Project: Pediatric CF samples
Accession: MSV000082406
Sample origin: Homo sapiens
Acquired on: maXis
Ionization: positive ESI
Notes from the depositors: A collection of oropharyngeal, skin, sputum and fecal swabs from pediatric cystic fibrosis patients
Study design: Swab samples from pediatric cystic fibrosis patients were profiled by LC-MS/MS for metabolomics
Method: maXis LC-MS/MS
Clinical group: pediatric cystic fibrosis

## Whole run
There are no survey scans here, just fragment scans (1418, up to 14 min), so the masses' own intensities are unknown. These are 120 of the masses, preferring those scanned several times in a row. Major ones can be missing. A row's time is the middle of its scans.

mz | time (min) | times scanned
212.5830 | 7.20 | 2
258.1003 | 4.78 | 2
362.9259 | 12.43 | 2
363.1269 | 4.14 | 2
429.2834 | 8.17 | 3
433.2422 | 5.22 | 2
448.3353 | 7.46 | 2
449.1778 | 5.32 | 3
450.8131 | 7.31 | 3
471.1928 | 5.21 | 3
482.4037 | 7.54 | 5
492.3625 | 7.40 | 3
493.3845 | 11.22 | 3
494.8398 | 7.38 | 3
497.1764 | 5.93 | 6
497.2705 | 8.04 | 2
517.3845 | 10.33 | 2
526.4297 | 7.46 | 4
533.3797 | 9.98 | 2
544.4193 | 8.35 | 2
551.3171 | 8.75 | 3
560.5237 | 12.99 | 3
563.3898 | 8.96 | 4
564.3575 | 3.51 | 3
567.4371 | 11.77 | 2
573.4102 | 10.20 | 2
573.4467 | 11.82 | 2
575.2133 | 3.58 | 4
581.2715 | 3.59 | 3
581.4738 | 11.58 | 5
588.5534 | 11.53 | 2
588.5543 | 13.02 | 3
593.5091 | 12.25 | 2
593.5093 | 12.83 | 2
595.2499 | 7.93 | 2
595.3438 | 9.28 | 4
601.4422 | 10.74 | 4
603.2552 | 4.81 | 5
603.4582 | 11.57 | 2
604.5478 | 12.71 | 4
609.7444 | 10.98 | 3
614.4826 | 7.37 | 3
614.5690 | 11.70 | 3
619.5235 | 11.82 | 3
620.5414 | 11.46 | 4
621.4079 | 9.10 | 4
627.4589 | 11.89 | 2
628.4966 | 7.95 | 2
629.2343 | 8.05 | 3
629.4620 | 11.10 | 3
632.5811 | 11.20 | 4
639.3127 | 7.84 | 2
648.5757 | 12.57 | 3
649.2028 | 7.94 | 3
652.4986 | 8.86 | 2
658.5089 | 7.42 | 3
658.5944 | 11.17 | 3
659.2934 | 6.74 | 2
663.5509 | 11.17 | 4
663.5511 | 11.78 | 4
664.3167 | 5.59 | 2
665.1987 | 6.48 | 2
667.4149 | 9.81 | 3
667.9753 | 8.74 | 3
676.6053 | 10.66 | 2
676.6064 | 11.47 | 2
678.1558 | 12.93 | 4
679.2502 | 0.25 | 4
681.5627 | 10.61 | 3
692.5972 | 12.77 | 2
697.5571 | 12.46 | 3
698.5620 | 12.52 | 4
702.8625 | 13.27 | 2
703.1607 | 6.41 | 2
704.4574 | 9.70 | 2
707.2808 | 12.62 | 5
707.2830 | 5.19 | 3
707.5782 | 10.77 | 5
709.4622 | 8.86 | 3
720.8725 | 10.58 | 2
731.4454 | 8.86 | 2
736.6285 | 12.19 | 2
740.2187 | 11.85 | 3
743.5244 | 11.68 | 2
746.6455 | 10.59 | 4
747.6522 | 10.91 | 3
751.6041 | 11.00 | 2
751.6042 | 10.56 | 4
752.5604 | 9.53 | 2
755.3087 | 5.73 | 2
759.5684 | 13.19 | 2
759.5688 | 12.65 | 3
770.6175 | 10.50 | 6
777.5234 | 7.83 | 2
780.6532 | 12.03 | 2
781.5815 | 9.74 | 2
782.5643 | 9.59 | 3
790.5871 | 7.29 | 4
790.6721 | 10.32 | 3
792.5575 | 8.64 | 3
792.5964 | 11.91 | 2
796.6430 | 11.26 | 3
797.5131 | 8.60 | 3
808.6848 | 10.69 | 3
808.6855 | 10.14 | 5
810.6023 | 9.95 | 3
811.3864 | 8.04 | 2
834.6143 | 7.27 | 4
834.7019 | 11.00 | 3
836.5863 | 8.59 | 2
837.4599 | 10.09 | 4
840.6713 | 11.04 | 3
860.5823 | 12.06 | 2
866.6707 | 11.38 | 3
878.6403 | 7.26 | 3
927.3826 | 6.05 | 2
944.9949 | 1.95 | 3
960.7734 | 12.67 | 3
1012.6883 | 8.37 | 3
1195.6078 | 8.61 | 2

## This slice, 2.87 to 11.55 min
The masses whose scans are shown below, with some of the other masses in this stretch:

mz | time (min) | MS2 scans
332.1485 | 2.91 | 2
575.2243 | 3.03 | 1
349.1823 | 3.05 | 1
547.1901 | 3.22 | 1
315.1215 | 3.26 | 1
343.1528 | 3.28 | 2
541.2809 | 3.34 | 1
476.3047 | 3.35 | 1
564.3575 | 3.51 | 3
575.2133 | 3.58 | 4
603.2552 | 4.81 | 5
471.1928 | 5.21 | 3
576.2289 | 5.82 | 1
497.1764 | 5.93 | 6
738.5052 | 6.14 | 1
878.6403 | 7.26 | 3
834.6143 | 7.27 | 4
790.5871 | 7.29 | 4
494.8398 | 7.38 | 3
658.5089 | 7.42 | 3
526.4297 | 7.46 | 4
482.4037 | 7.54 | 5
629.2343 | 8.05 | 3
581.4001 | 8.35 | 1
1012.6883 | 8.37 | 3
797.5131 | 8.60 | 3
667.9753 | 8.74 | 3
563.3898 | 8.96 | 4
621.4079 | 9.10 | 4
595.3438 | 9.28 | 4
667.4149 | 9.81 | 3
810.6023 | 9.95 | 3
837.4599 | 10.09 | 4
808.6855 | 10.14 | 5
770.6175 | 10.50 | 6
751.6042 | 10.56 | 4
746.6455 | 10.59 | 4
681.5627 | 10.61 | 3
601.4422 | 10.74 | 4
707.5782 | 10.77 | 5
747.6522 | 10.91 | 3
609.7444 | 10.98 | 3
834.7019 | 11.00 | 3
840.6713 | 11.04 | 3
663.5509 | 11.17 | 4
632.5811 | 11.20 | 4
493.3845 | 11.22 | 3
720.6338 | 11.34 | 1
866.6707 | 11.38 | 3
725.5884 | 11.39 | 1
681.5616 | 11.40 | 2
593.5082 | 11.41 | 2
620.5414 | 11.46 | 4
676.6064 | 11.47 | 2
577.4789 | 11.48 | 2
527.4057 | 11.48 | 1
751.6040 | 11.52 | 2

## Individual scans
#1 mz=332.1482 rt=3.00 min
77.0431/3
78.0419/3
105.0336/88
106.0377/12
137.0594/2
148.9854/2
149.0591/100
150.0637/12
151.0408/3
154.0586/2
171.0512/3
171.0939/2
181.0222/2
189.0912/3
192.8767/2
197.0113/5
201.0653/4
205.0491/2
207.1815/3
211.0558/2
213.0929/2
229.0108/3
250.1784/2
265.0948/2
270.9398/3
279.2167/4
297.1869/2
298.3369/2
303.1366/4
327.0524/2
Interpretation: Tentative composition C18H22NO5+. Another ion of the same compound would help confirm this. (p = 0.82).
Annotated peaks: 149.0591 C9H9O2+; 105.0336 C7H5O+

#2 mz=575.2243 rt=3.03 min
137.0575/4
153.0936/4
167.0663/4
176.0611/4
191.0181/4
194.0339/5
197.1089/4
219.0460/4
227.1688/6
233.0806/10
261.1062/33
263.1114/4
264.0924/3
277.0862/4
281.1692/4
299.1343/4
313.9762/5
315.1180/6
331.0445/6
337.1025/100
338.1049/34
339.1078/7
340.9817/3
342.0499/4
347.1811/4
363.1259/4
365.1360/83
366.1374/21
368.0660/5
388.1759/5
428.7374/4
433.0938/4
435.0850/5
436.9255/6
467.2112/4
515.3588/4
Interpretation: C31H36NaO9+; most likely C31H36O9 as [M+Na]+. No structure assigned. (p = 0.75).
Annotated peaks: 337.1025 C18H18NaO5+; 331.0445 C16H11O8+; 315.1180 C16H20NaO5+; 299.1343 C11H23O9+; 277.0862 C18H13O3+; 233.0806 C13H13O4+; 219.0460 C6H12NaO7+

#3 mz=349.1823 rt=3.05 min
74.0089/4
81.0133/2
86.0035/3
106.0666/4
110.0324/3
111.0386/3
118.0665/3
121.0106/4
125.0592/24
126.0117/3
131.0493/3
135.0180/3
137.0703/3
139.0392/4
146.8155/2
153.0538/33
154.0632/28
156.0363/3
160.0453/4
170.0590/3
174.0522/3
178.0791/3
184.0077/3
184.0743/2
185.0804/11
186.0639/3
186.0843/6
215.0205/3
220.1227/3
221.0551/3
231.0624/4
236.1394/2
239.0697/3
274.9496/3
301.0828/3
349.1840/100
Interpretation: [M+Na]+ of C14H30O8; best candidate, uncertain: heptaethylene glycol, OCCOCCOCCOCCOCCOCCOCCO. Another ion of the same compound would help confirm this. (p = 0.55).
Annotated peaks: 349.1840 C14H30NaO8+ (precursor); 185.0804 C9H13O4+; 153.0538 C8H9O3+; 139.0392 C7H7O3+; 131.0493 C9H7O+; 125.0592 C7H9O2+

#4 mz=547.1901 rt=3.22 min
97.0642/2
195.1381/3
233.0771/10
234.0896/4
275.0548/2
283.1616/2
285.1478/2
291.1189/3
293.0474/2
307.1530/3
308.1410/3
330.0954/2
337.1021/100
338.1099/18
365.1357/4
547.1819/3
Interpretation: Ranked ion formulas (unconfirmed): C26H31N2O11+, score 0.22.

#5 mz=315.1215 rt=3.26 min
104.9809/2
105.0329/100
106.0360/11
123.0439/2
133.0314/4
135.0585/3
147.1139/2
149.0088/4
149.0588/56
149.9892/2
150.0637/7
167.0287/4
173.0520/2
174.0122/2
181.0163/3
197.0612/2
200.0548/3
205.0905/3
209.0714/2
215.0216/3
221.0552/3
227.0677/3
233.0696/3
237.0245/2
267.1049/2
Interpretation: [M+H]+ of C18H18O5; best candidate, uncertain: Diethylene glycol dibenzoate, O=C(OCCOCCOC(=O)c1ccccc1)c1ccccc1. (p = 0.70).
Structure candidates for C18H18O5 [M+H]+, most likely first: Diethylene glycol dibenzoate, O=C(OCCOCCOC(=O)c1ccccc1)c1ccccc1 (0.70); not listed (0.30)
Annotated peaks: 149.0588 C9H9O2+; 105.0329 C7H5O+

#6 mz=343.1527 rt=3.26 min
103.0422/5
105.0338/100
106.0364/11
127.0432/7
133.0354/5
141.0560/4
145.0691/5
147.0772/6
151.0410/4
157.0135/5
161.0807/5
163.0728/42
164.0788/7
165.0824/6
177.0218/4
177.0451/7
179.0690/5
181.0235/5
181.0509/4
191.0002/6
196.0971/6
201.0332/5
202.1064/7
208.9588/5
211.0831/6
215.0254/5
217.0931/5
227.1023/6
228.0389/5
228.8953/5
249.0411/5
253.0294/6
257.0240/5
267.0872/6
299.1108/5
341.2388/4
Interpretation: [M+H]+ of C20H22O5; probably Di(propylene glycol) dibenzoate, CC(COCC(C)OC(=O)c1ccccc1)OC(=O)c1ccccc1 or a near isomer. (p = 0.74).
Structure candidates for C20H22O5 [M+H]+, most likely first: Di(propylene glycol) dibenzoate, CC(COCC(C)OC(=O)c1ccccc1)OC(=O)c1ccccc1 (0.43); 2-(2-benzoyloxypropoxy)propyl benzoate, CC(COC(=O)c1ccccc1)OCC(C)OC(=O)c1ccccc1 (0.05); not listed (0.52)
Annotated peaks: 179.0690 C10H11O3+; 161.0807 C7H13O4+; 157.0135 C6H5O5+; 105.0338 C7H5O+

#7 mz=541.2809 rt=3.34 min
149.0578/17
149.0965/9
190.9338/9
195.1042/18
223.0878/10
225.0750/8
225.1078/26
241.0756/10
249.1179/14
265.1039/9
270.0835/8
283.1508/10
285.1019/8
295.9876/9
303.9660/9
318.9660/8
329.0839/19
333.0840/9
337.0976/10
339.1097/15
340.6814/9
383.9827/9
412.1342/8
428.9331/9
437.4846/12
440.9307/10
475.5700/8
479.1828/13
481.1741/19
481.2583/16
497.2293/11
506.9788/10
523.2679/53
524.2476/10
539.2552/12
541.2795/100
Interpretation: Ranked ion formulas (unconfirmed): C29H38FN4O5+, score 0.10. Mass differences fit C2H4O2 to 481.2583. By mass alone: 149.0965 C10H13O+.

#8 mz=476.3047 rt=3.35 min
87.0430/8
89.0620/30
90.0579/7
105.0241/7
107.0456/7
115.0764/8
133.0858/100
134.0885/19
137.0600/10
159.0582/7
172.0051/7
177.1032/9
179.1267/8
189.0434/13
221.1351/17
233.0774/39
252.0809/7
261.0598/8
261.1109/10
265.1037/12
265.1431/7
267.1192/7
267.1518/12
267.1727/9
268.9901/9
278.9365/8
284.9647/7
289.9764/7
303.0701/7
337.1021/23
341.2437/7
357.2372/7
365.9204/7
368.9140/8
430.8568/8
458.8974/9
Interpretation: [M+NH4]+ of C20H42O11, probably decaethylene glycol, OCCOCCOCCOCCOCCOCCOCCOCCOCCOCCO.

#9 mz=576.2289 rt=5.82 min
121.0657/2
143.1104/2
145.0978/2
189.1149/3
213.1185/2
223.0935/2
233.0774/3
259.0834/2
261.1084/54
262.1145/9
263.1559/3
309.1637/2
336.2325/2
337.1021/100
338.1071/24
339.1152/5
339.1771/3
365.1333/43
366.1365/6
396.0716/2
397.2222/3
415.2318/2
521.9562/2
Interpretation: Tentative composition C31H36NaO9+. The selected precursor is its M+1 isotope peak. (p = 0.67)

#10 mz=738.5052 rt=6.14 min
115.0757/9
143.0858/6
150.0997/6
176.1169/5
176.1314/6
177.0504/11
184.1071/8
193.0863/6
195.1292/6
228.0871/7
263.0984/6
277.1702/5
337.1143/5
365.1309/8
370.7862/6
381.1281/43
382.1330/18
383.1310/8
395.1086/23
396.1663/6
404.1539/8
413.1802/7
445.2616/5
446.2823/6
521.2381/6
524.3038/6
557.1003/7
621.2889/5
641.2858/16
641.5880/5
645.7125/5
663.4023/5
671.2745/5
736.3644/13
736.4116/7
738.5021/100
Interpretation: By mass alone: 143.0858 C11H11+, 115.0757 C6H11O2+.

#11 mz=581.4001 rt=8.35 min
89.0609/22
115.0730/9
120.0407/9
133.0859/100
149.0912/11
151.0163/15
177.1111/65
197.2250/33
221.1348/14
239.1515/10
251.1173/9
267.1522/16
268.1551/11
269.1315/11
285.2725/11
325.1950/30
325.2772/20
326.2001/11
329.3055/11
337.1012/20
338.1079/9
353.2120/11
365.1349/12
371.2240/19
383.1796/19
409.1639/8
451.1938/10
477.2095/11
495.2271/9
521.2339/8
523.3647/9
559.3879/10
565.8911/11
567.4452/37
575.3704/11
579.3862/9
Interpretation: By mass alone: 149.0912 C5H13N2O3+, 133.0859 C6H13O3+. Often a marker: 133.0859 (polyethylene glycol unit); isomers are possible.

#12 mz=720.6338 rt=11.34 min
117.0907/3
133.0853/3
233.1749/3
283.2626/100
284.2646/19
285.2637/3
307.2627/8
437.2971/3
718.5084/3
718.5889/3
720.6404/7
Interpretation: [M+NH4]+ of C41H82O8; a weak lead is CCCCCCCCCCCCCCCC(=O)OCCOCCOCCOCCOCCOCCOCCCCCCCCCCCCC or something close to it. (p = 0.62).
Annotated peaks: 720.6404 C41H86NO8+ (precursor); 307.2627 C20H35O2+; 283.2626 C18H35O2+

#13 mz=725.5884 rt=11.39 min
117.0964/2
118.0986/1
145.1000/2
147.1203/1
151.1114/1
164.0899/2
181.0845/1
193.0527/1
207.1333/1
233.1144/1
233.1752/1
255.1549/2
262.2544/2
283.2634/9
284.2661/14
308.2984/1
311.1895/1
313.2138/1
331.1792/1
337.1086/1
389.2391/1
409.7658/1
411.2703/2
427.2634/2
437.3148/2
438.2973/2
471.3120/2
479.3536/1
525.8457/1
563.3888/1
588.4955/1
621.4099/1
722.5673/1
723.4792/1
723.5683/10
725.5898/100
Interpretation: Comes out with scan 12, and together they fit one molecule, C41H82O8, as [M+NH4]+ there and [M+Na]+ here. The ion is then C41H82NaO8+.

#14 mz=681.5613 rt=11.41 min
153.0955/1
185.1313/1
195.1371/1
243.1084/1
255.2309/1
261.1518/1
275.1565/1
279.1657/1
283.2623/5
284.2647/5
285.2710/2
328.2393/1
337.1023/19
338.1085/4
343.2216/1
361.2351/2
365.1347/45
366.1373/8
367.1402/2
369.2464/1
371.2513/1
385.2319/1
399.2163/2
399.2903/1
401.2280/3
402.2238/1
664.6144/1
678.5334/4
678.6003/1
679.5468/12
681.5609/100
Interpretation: Reads as inorganic or metal-containing ion. A better scan would help confirm this. (p = 0.73)

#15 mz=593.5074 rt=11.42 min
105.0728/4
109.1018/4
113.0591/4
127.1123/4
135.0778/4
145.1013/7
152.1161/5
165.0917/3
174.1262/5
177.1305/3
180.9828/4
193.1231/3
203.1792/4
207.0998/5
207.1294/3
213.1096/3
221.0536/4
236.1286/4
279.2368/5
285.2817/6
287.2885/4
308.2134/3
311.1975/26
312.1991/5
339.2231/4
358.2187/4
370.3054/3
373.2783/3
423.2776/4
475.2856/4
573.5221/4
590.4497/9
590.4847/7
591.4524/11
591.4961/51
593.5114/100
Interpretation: Tentative composition C35H70NaO5+. Another ion of the same compound would help confirm this.

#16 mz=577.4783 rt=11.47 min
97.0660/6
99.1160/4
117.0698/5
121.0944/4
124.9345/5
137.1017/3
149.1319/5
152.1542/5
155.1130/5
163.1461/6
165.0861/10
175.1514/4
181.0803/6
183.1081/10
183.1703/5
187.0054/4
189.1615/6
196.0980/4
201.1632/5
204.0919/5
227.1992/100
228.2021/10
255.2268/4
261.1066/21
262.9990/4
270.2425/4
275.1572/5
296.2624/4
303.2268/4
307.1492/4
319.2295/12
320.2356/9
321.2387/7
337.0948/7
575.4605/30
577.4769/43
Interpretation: Tentative composition C36H65O5+. A better scan would help confirm this. (p = 0.53).
Annotated peaks: 577.4769 C36H65O5+ (precursor); 227.1992 C14H27O2+; 201.1632 C15H21+; 149.1319 C11H17+; 117.0698 C9H9+

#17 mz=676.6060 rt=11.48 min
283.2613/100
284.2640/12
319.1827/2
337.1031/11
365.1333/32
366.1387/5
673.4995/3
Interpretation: [M+NH4]+ of C39H78O7; probably CCCCCCCCCCCCCCCC(=O)OCCOCCOCCOCCOCCOCCCCCCCCCCCCC or a near isomer. (p = 0.73).
Annotated peaks: 283.2613 C18H35O2+

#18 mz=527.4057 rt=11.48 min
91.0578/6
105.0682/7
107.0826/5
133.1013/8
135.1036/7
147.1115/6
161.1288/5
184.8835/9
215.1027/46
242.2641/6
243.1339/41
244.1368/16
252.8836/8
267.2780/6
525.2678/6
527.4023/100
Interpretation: Tentative composition C32H56NaO4+. Another ion of the same compound would help confirm this. (p = 0.77).
Annotated peaks: 527.4023 C32H56NaO4+ (precursor); 243.1339 C14H20NaO2+; 215.1027 C12H16NaO2+; 133.1013 C10H13+

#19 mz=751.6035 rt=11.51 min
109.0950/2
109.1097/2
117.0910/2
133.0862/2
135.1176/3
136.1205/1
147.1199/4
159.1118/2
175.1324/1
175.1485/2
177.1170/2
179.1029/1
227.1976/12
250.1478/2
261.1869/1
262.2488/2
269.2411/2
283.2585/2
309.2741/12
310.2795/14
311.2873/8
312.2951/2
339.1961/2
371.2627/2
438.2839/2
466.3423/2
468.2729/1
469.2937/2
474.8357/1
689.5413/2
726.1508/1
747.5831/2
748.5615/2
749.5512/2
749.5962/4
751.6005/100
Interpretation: By mass alone: 133.0862 C6H13O3+, 117.0910 C6H13O2+. Often a marker: 133.0862 (polyethylene glycol unit); isomers are possible.

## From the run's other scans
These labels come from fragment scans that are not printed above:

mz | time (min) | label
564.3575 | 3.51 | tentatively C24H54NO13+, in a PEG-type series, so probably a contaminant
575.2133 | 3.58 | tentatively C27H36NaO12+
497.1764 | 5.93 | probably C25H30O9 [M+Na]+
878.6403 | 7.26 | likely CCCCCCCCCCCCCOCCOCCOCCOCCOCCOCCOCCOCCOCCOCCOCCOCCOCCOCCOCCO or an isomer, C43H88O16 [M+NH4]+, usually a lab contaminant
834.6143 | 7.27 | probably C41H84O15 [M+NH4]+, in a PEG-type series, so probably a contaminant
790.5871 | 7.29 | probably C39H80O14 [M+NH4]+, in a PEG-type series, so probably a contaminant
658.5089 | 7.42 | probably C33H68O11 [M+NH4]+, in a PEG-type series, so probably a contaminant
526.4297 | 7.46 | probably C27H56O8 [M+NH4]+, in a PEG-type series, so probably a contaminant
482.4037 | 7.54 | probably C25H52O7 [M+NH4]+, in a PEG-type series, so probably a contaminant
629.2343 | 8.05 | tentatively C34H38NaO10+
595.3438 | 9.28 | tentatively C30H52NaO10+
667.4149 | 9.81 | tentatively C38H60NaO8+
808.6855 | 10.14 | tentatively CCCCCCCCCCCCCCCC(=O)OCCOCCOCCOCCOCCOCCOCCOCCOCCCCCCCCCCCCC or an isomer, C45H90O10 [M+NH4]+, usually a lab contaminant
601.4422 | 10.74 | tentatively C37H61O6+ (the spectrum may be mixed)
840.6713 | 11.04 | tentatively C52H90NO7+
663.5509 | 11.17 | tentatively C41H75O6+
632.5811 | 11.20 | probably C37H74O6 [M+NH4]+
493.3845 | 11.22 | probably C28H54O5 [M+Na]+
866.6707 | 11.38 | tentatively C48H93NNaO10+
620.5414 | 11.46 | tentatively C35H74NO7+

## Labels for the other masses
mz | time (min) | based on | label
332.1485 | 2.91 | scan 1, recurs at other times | tentatively C18H22NO5+ (perhaps background, or a peak's tail)
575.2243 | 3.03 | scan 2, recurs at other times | probably C31H36O9 [M+Na]+ (perhaps background, or a peak's tail)
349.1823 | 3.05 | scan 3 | tentatively heptaethylene glycol, C14H30O8 [M+Na]+, usually a lab contaminant
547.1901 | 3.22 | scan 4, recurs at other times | no label (perhaps background, or a peak's tail)
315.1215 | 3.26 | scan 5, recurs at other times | tentatively Diethylene glycol dibenzoate, C18H18O5 [M+H]+, usually a lab contaminant (perhaps background, or a peak's tail)
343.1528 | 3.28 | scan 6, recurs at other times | likely Di(propylene glycol) dibenzoate or an isomer, C20H22O5 [M+H]+, usually a lab contaminant (perhaps background, or a peak's tail)
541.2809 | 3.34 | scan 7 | no label
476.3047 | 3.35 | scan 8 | likely decaethylene glycol, C20H42O11 [M+NH4]+, usually a lab contaminant
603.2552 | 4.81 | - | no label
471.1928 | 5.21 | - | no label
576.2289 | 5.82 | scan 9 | perhaps an isotope peak of C31H36NaO9+
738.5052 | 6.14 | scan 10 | no label
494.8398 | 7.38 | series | probably an ethoxylated polymer, one of a series with steps of C2H4O
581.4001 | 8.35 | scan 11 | no label
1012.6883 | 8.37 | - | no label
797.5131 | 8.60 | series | probably an ethoxylated polymer, one of a series with steps of C2H4O
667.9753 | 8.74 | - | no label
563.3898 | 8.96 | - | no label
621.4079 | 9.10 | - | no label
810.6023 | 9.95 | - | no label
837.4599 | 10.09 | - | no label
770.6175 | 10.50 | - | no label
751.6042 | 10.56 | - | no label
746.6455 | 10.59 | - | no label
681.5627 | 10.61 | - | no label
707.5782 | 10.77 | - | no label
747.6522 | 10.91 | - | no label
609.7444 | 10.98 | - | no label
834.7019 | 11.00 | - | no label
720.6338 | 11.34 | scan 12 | tentatively CCCCCCCCCCCCCCCC(=O)OCCOCCOCCOCCOCCOCCOCCCCCCCCCCCCC or an isomer, C41H82O8 [M+NH4]+, usually a lab contaminant
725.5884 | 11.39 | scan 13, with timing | probably [M+Na]+ of the molecule that gives 720.6338 (C41H82O8), usually a lab contaminant
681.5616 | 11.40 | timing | probably [M+Na]+ of the molecule that gives 676.6064 (C39H78O7), usually a lab contaminant
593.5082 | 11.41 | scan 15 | tentatively C35H70NaO5+
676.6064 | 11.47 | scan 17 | likely CCCCCCCCCCCCCCCC(=O)OCCOCCOCCOCCOCCOCCCCCCCCCCCCC or an isomer, C39H78O7 [M+NH4]+, usually a lab contaminant
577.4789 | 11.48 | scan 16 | tentatively C36H65O5+
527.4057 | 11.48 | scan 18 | tentatively C32H56NaO4+
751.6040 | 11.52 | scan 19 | no label

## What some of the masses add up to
- At 11.34 min, 2 masses probably come from one molecule, tentatively CCCCCCCCCCCCCCCC(=O)OCCOCCOCCOCCOCCOCCOCCCCCCCCCCCCC or an isomer (C41H82O8), usually a lab contaminant: 720.6338 [M+NH4]+ and 725.5884 [M+Na]+.
- At 11.47 min, 2 masses probably come from one molecule, likely CCCCCCCCCCCCCCCC(=O)OCCOCCOCCOCCOCCOCCCCCCCCCCCCC or an isomer (C39H78O7), usually a lab contaminant: 676.6064 [M+NH4]+ and 681.5616 [M+Na]+.